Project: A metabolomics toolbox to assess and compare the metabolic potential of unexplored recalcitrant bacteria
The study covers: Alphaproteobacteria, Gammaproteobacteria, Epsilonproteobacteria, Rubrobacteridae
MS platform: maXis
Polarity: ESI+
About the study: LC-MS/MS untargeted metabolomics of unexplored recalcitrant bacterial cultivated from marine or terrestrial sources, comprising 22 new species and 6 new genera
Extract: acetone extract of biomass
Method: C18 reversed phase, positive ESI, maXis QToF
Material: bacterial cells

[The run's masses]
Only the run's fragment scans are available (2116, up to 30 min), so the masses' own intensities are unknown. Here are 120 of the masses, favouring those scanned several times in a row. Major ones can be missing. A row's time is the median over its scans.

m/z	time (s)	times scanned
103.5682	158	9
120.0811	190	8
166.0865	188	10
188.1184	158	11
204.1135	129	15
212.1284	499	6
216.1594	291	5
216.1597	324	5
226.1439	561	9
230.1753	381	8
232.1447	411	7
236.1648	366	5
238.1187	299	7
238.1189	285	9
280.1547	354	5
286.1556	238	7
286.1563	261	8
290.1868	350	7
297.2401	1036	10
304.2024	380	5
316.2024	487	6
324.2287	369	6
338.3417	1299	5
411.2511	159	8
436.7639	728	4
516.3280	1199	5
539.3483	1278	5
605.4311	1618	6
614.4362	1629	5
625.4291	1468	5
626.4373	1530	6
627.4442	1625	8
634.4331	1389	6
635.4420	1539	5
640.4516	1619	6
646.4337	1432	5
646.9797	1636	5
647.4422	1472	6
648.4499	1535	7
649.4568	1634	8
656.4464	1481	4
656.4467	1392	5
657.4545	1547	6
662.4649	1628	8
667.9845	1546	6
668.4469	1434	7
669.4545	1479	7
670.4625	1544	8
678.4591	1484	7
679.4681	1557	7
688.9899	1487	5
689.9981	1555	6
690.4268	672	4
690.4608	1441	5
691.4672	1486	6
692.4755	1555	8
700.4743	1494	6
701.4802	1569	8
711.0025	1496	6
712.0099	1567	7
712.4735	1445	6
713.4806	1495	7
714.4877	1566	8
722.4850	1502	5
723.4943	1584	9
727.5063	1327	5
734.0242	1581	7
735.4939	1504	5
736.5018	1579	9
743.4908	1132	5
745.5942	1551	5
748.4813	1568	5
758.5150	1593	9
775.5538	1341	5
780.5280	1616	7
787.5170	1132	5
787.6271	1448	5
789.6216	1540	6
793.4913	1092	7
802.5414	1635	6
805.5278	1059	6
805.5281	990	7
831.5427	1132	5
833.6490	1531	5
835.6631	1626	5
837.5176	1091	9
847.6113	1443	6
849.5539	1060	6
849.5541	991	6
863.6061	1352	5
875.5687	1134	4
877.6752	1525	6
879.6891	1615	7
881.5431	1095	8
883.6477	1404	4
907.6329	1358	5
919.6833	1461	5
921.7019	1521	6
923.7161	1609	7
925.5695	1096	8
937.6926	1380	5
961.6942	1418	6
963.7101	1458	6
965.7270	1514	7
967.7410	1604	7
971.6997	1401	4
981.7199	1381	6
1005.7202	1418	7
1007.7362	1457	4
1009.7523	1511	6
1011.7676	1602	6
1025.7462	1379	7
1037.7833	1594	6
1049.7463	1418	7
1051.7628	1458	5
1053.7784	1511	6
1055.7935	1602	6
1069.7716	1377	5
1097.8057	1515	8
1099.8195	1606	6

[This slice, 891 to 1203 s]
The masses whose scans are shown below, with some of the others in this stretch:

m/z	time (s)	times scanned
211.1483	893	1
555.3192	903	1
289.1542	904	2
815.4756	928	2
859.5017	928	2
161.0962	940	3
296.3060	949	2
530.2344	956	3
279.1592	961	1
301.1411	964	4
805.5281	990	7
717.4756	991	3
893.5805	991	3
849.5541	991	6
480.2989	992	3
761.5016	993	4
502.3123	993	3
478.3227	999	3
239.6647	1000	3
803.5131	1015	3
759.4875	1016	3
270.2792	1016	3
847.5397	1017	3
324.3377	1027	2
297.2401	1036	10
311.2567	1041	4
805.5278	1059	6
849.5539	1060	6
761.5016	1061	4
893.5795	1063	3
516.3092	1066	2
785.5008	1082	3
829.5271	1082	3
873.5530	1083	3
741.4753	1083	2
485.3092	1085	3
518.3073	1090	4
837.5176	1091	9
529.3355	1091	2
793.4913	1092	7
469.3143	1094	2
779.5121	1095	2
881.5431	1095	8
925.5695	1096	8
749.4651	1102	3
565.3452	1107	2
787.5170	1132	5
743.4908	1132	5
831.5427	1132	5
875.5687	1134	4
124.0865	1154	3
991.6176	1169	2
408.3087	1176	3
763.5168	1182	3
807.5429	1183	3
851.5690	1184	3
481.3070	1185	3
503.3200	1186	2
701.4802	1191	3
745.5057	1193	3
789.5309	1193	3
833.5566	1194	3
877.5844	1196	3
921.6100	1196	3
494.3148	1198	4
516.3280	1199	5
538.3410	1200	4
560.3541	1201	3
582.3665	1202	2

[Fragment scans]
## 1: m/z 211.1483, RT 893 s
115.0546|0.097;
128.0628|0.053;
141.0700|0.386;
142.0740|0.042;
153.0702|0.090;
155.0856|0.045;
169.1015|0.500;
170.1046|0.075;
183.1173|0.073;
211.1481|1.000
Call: Ion formula C16H19+; adduct and structure open.
Assigned peaks: m/z 115.0546 C9H7+ (C7H12 lost); m/z 128.0628 C10H8+•; m/z 141.0700 C11H9+ (C5H10 lost); m/z 153.0702 C12H9+ (C4H10 lost); m/z 155.0856 C12H11+ (C4H8 lost); m/z 169.1015 C13H13+ (C3H6 lost); m/z 183.1173 C14H15+ (C2H4 lost); m/z 211.1481 C16H19+ (precursor)

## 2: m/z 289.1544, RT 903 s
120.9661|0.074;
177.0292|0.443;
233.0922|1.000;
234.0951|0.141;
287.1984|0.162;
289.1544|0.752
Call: Ion C12H27NaO4P+, likely [M+Na]+ of C12H27O4P; structure open.
Assigned peaks: m/z 177.0292 C4H11NaO4P+ (C8H16 lost); m/z 233.0922 C8H19NaO4P+ (C4H8 lost); m/z 289.1544 C12H27NaO4P+ (precursor)
Chance of each structure for C12H27O4P [M+Na]+: Triisobutyl phosphate, CC(C)COP(=O)(OCC(C)C)OCC(C)C 27%; Tributyl phosphate, CCCCOP(=O)(OCCCC)OCCCC 6%; none of these 67%

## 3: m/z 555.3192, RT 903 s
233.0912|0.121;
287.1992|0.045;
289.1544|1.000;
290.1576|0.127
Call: Appears at about the same time as scan 2, and the two masses fit one molecule, C12H27O4P, as [M+Na]+ there and [2M+Na]+ here. That would make the ion C24H54NaO8P2+.
Assigned peaks: m/z 233.0912 C8H19NaO4P+; m/z 289.1544 C12H27NaO4P+

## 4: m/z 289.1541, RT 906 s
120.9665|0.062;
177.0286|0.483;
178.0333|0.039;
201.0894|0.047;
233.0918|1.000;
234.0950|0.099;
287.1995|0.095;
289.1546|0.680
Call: Ion C12H27NaO4P+, likely [M+Na]+ of C12H27O4P; structure open.
Assigned peaks: m/z 177.0286 C4H11NaO4P+ (C8H16 lost); m/z 233.0918 C8H19NaO4P+ (C4H8 lost); m/z 289.1546 C12H27NaO4P+ (precursor)
Chance of each structure for C12H27O4P [M+Na]+: Triisobutyl phosphate, CC(C)COP(=O)(OCC(C)C)OCC(C)C 27%; Tributyl phosphate, CCCCOP(=O)(OCCCC)OCCCC 6%; none of these 67%

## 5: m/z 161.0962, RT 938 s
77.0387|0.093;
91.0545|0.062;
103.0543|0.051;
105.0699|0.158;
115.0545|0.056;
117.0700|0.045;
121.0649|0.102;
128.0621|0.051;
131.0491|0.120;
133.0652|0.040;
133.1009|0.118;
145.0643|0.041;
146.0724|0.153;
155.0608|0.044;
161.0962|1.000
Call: Ion formula C11H13O+; adduct and structure open.
Assigned peaks: m/z 77.0387 C6H5+ (C5H8O lost); m/z 91.0545 C7H7+ (C4H6O lost); m/z 103.0543 C8H7+ (C3H6O lost); m/z 105.0699 C8H9+ (C3H4O lost); m/z 115.0545 C9H7+ (C2H6O lost); m/z 117.0700 C9H9+ (C2H4O lost); m/z 121.0649 C8H9O+ (C3H4 lost); m/z 128.0621 C10H8+•; m/z 131.0491 C9H7O+ (C2H6 lost); m/z 133.0652 C9H9O+ (C2H4 lost); m/z 133.1009 C10H13+ (CO lost); m/z 145.0643 C10H9O+ (CH4 lost); m/z 146.0724 C10H10O+•; m/z 161.0962 C11H13O+ (precursor)
Chance of each structure: 2,8-dimethyl-3,4-dihydro-2H-chromen-4-ol, Cc1cccc2c1OC(C)CC2O as [M+H-H2O]+ 4%; 2,6-dimethyl-2H-chromene, Cc1ccc2c(c1)C=CC(C)O2 as [M+H]+ 3%; 2,7-dimethyl-2H-chromene, Cc1ccc2c(c1)OC(C)C=C2 as [M+H]+ 3%; Cc1ccc2c(c1)C(O)C(C)CO2 as [M+H-H2O]+ (in silico) 3%; none of these 87%

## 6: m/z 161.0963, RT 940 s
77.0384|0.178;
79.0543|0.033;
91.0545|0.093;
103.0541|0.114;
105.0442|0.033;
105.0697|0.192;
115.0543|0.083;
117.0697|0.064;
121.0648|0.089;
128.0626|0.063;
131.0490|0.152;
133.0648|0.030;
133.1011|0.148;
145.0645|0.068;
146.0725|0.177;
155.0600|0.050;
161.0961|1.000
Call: Ion formula C11H13O+; adduct and structure open.
Assigned peaks: m/z 77.0384 C6H5+ (C5H8O lost); m/z 79.0543 C6H7+ (C5H6O lost); m/z 91.0545 C7H7+ (C4H6O lost); m/z 103.0541 C8H7+ (C3H6O lost); m/z 105.0697 C8H9+ (C3H4O lost); m/z 115.0543 C9H7+ (C2H6O lost); m/z 117.0697 C9H9+ (C2H4O lost); m/z 121.0648 C8H9O+ (C3H4 lost); m/z 128.0626 C10H8+•; m/z 131.0490 C9H7O+ (C2H6 lost); m/z 133.0648 C9H9O+ (C2H4 lost); m/z 133.1011 C10H13+ (CO lost); m/z 145.0645 C10H9O+ (CH4 lost); m/z 146.0725 C10H10O+•; m/z 161.0961 C11H13O+ (precursor)

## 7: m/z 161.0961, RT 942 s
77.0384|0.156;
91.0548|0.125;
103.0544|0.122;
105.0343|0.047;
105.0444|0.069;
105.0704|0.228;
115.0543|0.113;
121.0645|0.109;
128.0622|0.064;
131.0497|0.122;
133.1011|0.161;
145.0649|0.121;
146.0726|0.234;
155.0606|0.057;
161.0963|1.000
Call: Ion formula C11H13O+; adduct and structure open.
Assigned peaks: m/z 77.0384 C6H5+ (C5H8O lost); m/z 91.0548 C7H7+ (C4H6O lost); m/z 103.0544 C8H7+ (C3H6O lost); m/z 105.0343 C7H5O+ (C4H8 lost); m/z 105.0704 C8H9+ (C3H4O lost); m/z 115.0543 C9H7+ (C2H6O lost); m/z 121.0645 C8H9O+ (C3H4 lost); m/z 128.0622 C10H8+•; m/z 131.0497 C9H7O+ (C2H6 lost); m/z 133.1011 C10H13+ (CO lost); m/z 145.0649 C10H9O+ (CH4 lost); m/z 146.0726 C10H10O+•; m/z 161.0963 C11H13O+ (precursor)

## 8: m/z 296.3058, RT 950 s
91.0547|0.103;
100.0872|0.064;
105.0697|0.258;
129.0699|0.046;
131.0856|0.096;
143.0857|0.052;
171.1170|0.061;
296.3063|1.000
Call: Best ion formula, uncertain: C18H38N3+.
Assigned peaks: m/z 91.0547 C7H7+; m/z 100.0872 C4H10N3+ (C14H28 lost); m/z 105.0697 C8H9+; m/z 131.0856 C10H11+; m/z 296.3063 C18H38N3+ (precursor)

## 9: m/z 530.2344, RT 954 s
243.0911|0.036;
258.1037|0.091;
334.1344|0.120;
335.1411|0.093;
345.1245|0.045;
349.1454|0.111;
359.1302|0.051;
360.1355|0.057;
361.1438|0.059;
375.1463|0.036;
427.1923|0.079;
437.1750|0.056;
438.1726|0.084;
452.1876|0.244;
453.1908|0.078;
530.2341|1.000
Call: Ion formula C36H28N5+; adduct and structure open. Likely class: Diazanaphthalenes.
Assigned peaks: m/z 243.0911 C17H11N2+; m/z 258.1037 C17H12N3+; m/z 334.1344 C23H16N3+ (C13H12N2 lost); m/z 335.1411 C23H17N3+•; m/z 349.1454 C23H17N4+ (C13H11N lost); m/z 359.1302 C24H15N4+ (C12H13N lost); m/z 361.1438 C24H17N4+ (C12H11N lost); m/z 427.1923 C29H23N4+ (C7H5N lost); m/z 437.1750 C30H21N4+ (C6H7N lost); m/z 438.1726 C29H20N5+ (C7H8 lost); m/z 452.1876 C30H22N5+ (C6H6 lost); m/z 530.2341 C36H28N5+ (precursor)

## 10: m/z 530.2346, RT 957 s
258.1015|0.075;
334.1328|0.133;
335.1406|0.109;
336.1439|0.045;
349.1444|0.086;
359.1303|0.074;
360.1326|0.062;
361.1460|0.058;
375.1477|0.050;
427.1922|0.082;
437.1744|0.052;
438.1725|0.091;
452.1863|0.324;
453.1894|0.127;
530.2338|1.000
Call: Ion formula C36H28N5+; adduct and structure open. Likely class: Diazanaphthalenes.
Assigned peaks: m/z 334.1328 C23H16N3+ (C13H12N2 lost); m/z 335.1406 C23H17N3+•; m/z 349.1444 C23H17N4+ (C13H11N lost); m/z 359.1303 C24H15N4+ (C12H13N lost); m/z 361.1460 C24H17N4+ (C12H11N lost); m/z 375.1477 C24H17N5+•; m/z 427.1922 C29H23N4+ (C7H5N lost); m/z 438.1725 C29H20N5+ (C7H8 lost); m/z 452.1863 C30H22N5+ (C6H6 lost); m/z 530.2338 C36H28N5+ (precursor)

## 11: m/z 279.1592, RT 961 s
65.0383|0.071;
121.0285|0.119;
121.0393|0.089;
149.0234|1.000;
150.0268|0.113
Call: [M+H]+ of C16H22O4; a weak lead is Dibutyl phthalate, CCCCOC(=O)c1ccccc1C(=O)OCCCC or something close to it. Likely class: Benzene and substituted derivatives.
Assigned peaks: m/z 65.0383 C5H5+; m/z 121.0285 C7H5O2+ (C9H18O2 lost); m/z 149.0234 C8H5O3+ (C8H18O lost)

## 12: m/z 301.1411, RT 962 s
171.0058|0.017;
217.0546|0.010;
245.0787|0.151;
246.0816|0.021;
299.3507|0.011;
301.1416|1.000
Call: Appears at about the same time as scan 11, and the two masses fit one molecule, C16H22O4, as [M+H]+ there and [M+Na]+ here. The ion is then C16H22NaO4+.
Assigned peaks: m/z 245.0787 C12H14NaO4+ (C4H8 lost); m/z 301.1416 C16H22NaO4+ (precursor)

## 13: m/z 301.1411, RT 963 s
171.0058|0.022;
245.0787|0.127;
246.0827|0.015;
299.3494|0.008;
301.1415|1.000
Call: Appears at about the same time as scan 11, and together they fit one molecule, C16H22O4, as [M+H]+ there and [M+Na]+ here. [M+Na]+ of C16H22O4; probably Dibutyl phthalate, CCCCOC(=O)c1ccccc1C(=O)OCCCC or a near isomer.
Assigned peaks: m/z 245.0787 C12H14NaO4+ (C4H8 lost); m/z 301.1415 C16H22NaO4+ (precursor)

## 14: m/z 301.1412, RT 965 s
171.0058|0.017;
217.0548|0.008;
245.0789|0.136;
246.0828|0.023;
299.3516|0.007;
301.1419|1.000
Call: Elutes with scan 11, and the two masses fit one molecule, C16H22O4, as [M+H]+ there and [M+Na]+ here. From this scan alone: [M+Na]+ of C16H22O4; a weak lead is Diisobutyl phthalate, CC(C)COC(=O)c1ccccc1C(=O)OCC(C)C or something close to it.
Assigned peaks: m/z 245.0789 C12H14NaO4+ (C4H8 lost); m/z 301.1419 C16H22NaO4+ (precursor)

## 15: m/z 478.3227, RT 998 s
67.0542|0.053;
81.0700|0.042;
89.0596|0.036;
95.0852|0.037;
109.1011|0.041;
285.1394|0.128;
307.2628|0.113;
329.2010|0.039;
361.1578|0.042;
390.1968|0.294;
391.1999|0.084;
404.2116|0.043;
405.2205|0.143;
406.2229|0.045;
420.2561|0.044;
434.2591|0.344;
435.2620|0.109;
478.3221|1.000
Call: [M+H]+ of C33H39N3; best candidate, uncertain: CCN=C1C=CC(=C(c2ccc(N(CC)CC)cc2)c2ccc(N(CC)CC)cc2)c2ccccc21.

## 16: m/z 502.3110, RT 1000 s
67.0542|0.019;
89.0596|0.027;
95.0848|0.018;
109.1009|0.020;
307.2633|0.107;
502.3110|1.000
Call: Fragments with one fitting formula: 109.1009 C8H13+, 89.0596 C4H9O2+, 67.0542 C5H7+. Often a marker: 89.0596 (polyethylene glycol unit); isomers are possible. No formula scored well. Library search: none.

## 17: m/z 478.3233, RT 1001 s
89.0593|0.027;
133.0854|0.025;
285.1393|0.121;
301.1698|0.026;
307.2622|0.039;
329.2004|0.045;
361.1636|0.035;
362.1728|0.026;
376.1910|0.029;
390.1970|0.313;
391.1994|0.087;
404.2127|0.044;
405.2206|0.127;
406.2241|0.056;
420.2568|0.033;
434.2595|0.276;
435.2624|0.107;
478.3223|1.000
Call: Best ion formula, uncertain: C33H40N3+.

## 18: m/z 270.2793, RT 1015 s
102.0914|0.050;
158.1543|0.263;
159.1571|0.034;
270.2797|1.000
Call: Ion C17H36NO+, likely [M+H]+ of C17H35NO; structure open.
Assigned peaks: m/z 102.0914 C5H12NO+ (C12H24 lost); m/z 158.1543 C9H20NO+ (C8H16 lost); m/z 270.2797 C17H36NO+ (precursor)
Chance of each structure for C17H35NO [M+H]+: N-octylnonanamide, CCCCCCCCNC(=O)CCCCCCCC 14%; N-(2-ethylhexyl)-3,5,5-trimethylhexanamide, CCCCC(CC)CNC(=O)CC(C)CC(C)(C)C 9%; 7-methyl-N-octyloctanamide, CCCCCCCCNC(=O)CCCCCC(C)C 6%; none of these 71%

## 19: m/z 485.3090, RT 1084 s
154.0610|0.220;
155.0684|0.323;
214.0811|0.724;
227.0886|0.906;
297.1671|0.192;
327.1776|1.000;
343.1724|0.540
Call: Fragments with one fitting formula: 154.0610 C6H8N3O2+. Tentative formulas, best first: C24H46NaO8+ 0.39. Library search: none.

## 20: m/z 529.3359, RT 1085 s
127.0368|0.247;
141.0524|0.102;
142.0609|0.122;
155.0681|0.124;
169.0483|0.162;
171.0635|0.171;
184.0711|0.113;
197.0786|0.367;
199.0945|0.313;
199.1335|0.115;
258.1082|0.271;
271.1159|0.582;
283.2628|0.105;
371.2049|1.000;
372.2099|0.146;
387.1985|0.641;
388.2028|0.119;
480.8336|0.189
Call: Ion C26H50NaO9+, likely [M+Na]+ of C26H50O9; structure open.
Assigned peaks: m/z 127.0368 C4H8NaO3+; m/z 141.0524 C5H10NaO3+; m/z 155.0681 C6H12NaO3+; m/z 171.0635 C6H12NaO4+; m/z 197.0786 C8H14NaO4+; m/z 199.0945 C8H16NaO4+; m/z 199.1335 C11H19O3+; m/z 271.1159 C11H20NaO6+; m/z 283.2628 C18H35O2+; m/z 371.2049 C17H32NaO7+ (C9H18O2 lost); m/z 387.1985 C17H32NaO8+ (C9H18O lost)
Chance of each structure for C26H50O9 [M+Na]+: CCCCCCCCC1OOC(CCCCCCCC(=O)OCCOCCOCCOCCO)O1 (in silico) 12%; none of these 88%

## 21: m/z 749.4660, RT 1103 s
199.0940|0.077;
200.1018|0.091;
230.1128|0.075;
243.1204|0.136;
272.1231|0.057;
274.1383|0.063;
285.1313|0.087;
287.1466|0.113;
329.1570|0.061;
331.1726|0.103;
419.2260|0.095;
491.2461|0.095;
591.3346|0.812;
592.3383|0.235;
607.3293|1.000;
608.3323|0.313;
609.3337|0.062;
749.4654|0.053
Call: No formula scored well. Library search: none.

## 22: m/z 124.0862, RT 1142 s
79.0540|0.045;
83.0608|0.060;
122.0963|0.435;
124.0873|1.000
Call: Ion C6H10N3+, likely [M+H]+ of C6H9N3; structure open.

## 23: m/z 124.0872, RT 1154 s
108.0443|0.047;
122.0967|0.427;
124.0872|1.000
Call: Ion formula C6H10N3+; adduct and structure open. A better scan would help confirm this.

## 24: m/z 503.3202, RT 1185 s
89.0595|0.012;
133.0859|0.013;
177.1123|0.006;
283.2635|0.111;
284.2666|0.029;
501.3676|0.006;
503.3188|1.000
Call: Fragments with one fitting formula: 133.0859 C6H13O3+, 89.0595 C4H9O2+. Tentative formulas, best first: C26H47O9+ 0.09. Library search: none.

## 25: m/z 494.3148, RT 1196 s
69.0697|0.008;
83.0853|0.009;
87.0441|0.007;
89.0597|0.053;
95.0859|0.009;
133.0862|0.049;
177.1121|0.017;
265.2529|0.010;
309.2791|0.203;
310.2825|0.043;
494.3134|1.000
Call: Fragments with one fitting formula: 133.0862 C6H13O3+, 89.0597 C4H9O2+. Often a marker: 133.0862 (polyethylene glycol unit), 89.0597 (polyethylene glycol unit); isomers are possible. Tentative formulas, best first: C24H48NO7S+ 0.29. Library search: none.

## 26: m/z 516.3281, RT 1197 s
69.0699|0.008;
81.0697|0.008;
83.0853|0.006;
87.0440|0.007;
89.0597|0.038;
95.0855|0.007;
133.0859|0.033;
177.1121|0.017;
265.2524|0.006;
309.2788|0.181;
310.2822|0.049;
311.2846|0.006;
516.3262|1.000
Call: Fragments with one fitting formula: 133.0859 C6H13O3+, 89.0597 C4H9O2+. Often a marker: 133.0859 (polyethylene glycol unit), 89.0597 (polyethylene glycol unit); isomers are possible. Tentative formulas, best first: C25H46N3O8+ 0.36. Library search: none.

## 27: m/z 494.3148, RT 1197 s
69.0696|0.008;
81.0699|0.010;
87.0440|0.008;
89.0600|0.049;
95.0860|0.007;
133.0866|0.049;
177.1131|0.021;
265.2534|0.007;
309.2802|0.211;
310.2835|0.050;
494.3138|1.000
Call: Fragments with one fitting formula: 133.0866 C6H13O3+, 89.0600 C4H9O2+. Often a marker: 133.0866 (polyethylene glycol unit), 89.0600 (polyethylene glycol unit); isomers are possible. No formula scored well. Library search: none.

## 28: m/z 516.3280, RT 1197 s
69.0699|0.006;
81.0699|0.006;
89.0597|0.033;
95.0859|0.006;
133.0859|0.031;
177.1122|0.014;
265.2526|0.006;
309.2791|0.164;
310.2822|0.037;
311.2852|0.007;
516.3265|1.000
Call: Fragments with one fitting formula: 133.0859 C6H13O3+, 89.0597 C4H9O2+. Often a marker: 133.0859 (polyethylene glycol unit), 89.0597 (polyethylene glycol unit); isomers are possible. Tentative formulas, best first: C25H46N3O8+ 0.27. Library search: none.

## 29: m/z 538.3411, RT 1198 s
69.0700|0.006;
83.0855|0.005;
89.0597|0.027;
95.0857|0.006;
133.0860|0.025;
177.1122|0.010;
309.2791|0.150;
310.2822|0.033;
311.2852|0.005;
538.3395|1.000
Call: Fragments with one fitting formula: 133.0860 C6H13O3+, 89.0597 C4H9O2+. Often a marker: 133.0860 (polyethylene glycol unit), 89.0597 (polyethylene glycol unit); isomers are possible. No formula scored well. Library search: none.

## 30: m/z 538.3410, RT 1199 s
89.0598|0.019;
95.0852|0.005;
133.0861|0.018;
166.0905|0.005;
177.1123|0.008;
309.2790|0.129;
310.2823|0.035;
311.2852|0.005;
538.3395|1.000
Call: Fragments with one fitting formula: 133.0861 C6H13O3+, 89.0598 C4H9O2+. No formula scored well. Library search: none.

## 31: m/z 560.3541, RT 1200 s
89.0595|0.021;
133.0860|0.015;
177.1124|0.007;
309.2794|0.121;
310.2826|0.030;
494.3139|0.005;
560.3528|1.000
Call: Fragments with one fitting formula: 133.0860 C6H13O3+, 89.0595 C4H9O2+. Often a marker: 89.0595 (polyethylene glycol unit); isomers are possible. No formula scored well. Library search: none.

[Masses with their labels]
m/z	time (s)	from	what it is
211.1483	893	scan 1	C16H19+
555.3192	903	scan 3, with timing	probably [2M+Na]+ of the molecule that gives 289.1542 (C12H27O4P)
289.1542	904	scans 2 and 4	probably C12H27O4P [M+Na]+
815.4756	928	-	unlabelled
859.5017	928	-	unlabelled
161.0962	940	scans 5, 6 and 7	C11H13O+
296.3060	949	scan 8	tentatively C18H38N3+
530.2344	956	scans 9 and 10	C36H28N5+
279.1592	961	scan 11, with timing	probably [M+H]+ of the molecule that gives 301.1411 (likely Dibutyl phthalate or an isomer), usually a lab contaminant
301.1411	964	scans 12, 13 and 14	likely Dibutyl phthalate or an isomer, C16H22O4 [M+Na]+, usually a lab contaminant
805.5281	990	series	probably an ethoxylated polymer, in a series 44.026 Da apart in neutral mass
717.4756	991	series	probably an ethoxylated polymer, in a series 44.026 Da apart in neutral mass
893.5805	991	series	probably an ethoxylated polymer, in a series 44.026 Da apart in neutral mass
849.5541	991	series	probably an ethoxylated polymer, in a series 44.026 Da apart in neutral mass
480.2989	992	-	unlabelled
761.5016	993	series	probably an ethoxylated polymer, in a series 44.026 Da apart in neutral mass
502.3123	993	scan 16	unlabelled
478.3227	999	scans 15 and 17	tentatively CCN=C1C=CC(=C(c2ccc(N(CC)CC)cc2)c2ccc(N(CC)CC)cc2)c2ccccc21, C33H39N3 [M+H]+, usually a lab contaminant
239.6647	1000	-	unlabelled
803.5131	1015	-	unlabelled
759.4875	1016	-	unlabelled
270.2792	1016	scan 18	probably C17H35NO [M+H]+
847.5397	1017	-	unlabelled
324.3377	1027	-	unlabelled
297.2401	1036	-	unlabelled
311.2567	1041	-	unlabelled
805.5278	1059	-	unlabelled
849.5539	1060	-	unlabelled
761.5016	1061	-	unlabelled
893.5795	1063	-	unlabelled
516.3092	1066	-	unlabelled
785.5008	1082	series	probably an ethoxylated polymer, in a series 44.026 Da apart in neutral mass
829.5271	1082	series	probably an ethoxylated polymer, in a series 44.026 Da apart in neutral mass
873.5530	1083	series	probably an ethoxylated polymer, in a series 44.026 Da apart in neutral mass
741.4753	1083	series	probably an ethoxylated polymer, in a series 44.026 Da apart in neutral mass
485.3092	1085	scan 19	unlabelled
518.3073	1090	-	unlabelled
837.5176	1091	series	probably an ethoxylated polymer, in a series 44.026 Da apart in neutral mass
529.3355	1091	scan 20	probably C26H50O9 [M+Na]+
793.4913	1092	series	probably an ethoxylated polymer, in a series 44.026 Da apart in neutral mass
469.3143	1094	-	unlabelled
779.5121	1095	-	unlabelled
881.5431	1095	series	probably an ethoxylated polymer, in a series 44.026 Da apart in neutral mass
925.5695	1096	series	probably an ethoxylated polymer, in a series 44.026 Da apart in neutral mass
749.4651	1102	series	probably an ethoxylated polymer, in a series 44.026 Da apart in neutral mass
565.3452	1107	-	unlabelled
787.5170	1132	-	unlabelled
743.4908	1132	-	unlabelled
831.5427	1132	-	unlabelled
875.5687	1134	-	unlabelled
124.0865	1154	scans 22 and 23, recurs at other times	probably C6H9N3 [M+H]+ (perhaps background, or a peak's tail)
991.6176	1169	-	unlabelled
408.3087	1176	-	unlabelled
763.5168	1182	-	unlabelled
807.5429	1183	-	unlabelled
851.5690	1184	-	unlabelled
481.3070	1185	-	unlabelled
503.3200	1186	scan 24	unlabelled
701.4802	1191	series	probably an ethoxylated polymer, in a series 44.026 Da apart in neutral mass
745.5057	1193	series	probably an ethoxylated polymer, in a series 44.026 Da apart in neutral mass
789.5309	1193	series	probably an ethoxylated polymer, in a series 44.026 Da apart in neutral mass
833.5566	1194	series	probably an ethoxylated polymer, in a series 44.026 Da apart in neutral mass
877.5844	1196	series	probably an ethoxylated polymer, in a series 44.026 Da apart in neutral mass
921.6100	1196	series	probably an ethoxylated polymer, in a series 44.026 Da apart in neutral mass
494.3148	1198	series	probably an ethoxylated polymer, in a series 44.026 Da apart in neutral mass
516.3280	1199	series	probably an ethoxylated polymer, in a series 44.026 Da apart in neutral mass
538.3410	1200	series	probably an ethoxylated polymer, in a series 44.026 Da apart in neutral mass
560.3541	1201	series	probably an ethoxylated polymer, in a series 44.026 Da apart in neutral mass
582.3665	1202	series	probably an ethoxylated polymer, in a series 44.026 Da apart in neutral mass

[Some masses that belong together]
- At 904 s, 2 masses probably come from one molecule, C12H27O4P: 289.1542 [M+Na]+ and 555.3192 [2M+Na]+.
- At 964 s, 2 masses probably come from one molecule, likely Dibutyl phthalate or an isomer (C16H22O4), usually a lab contaminant: 301.1411 [M+Na]+ and 279.1592 [M+H]+.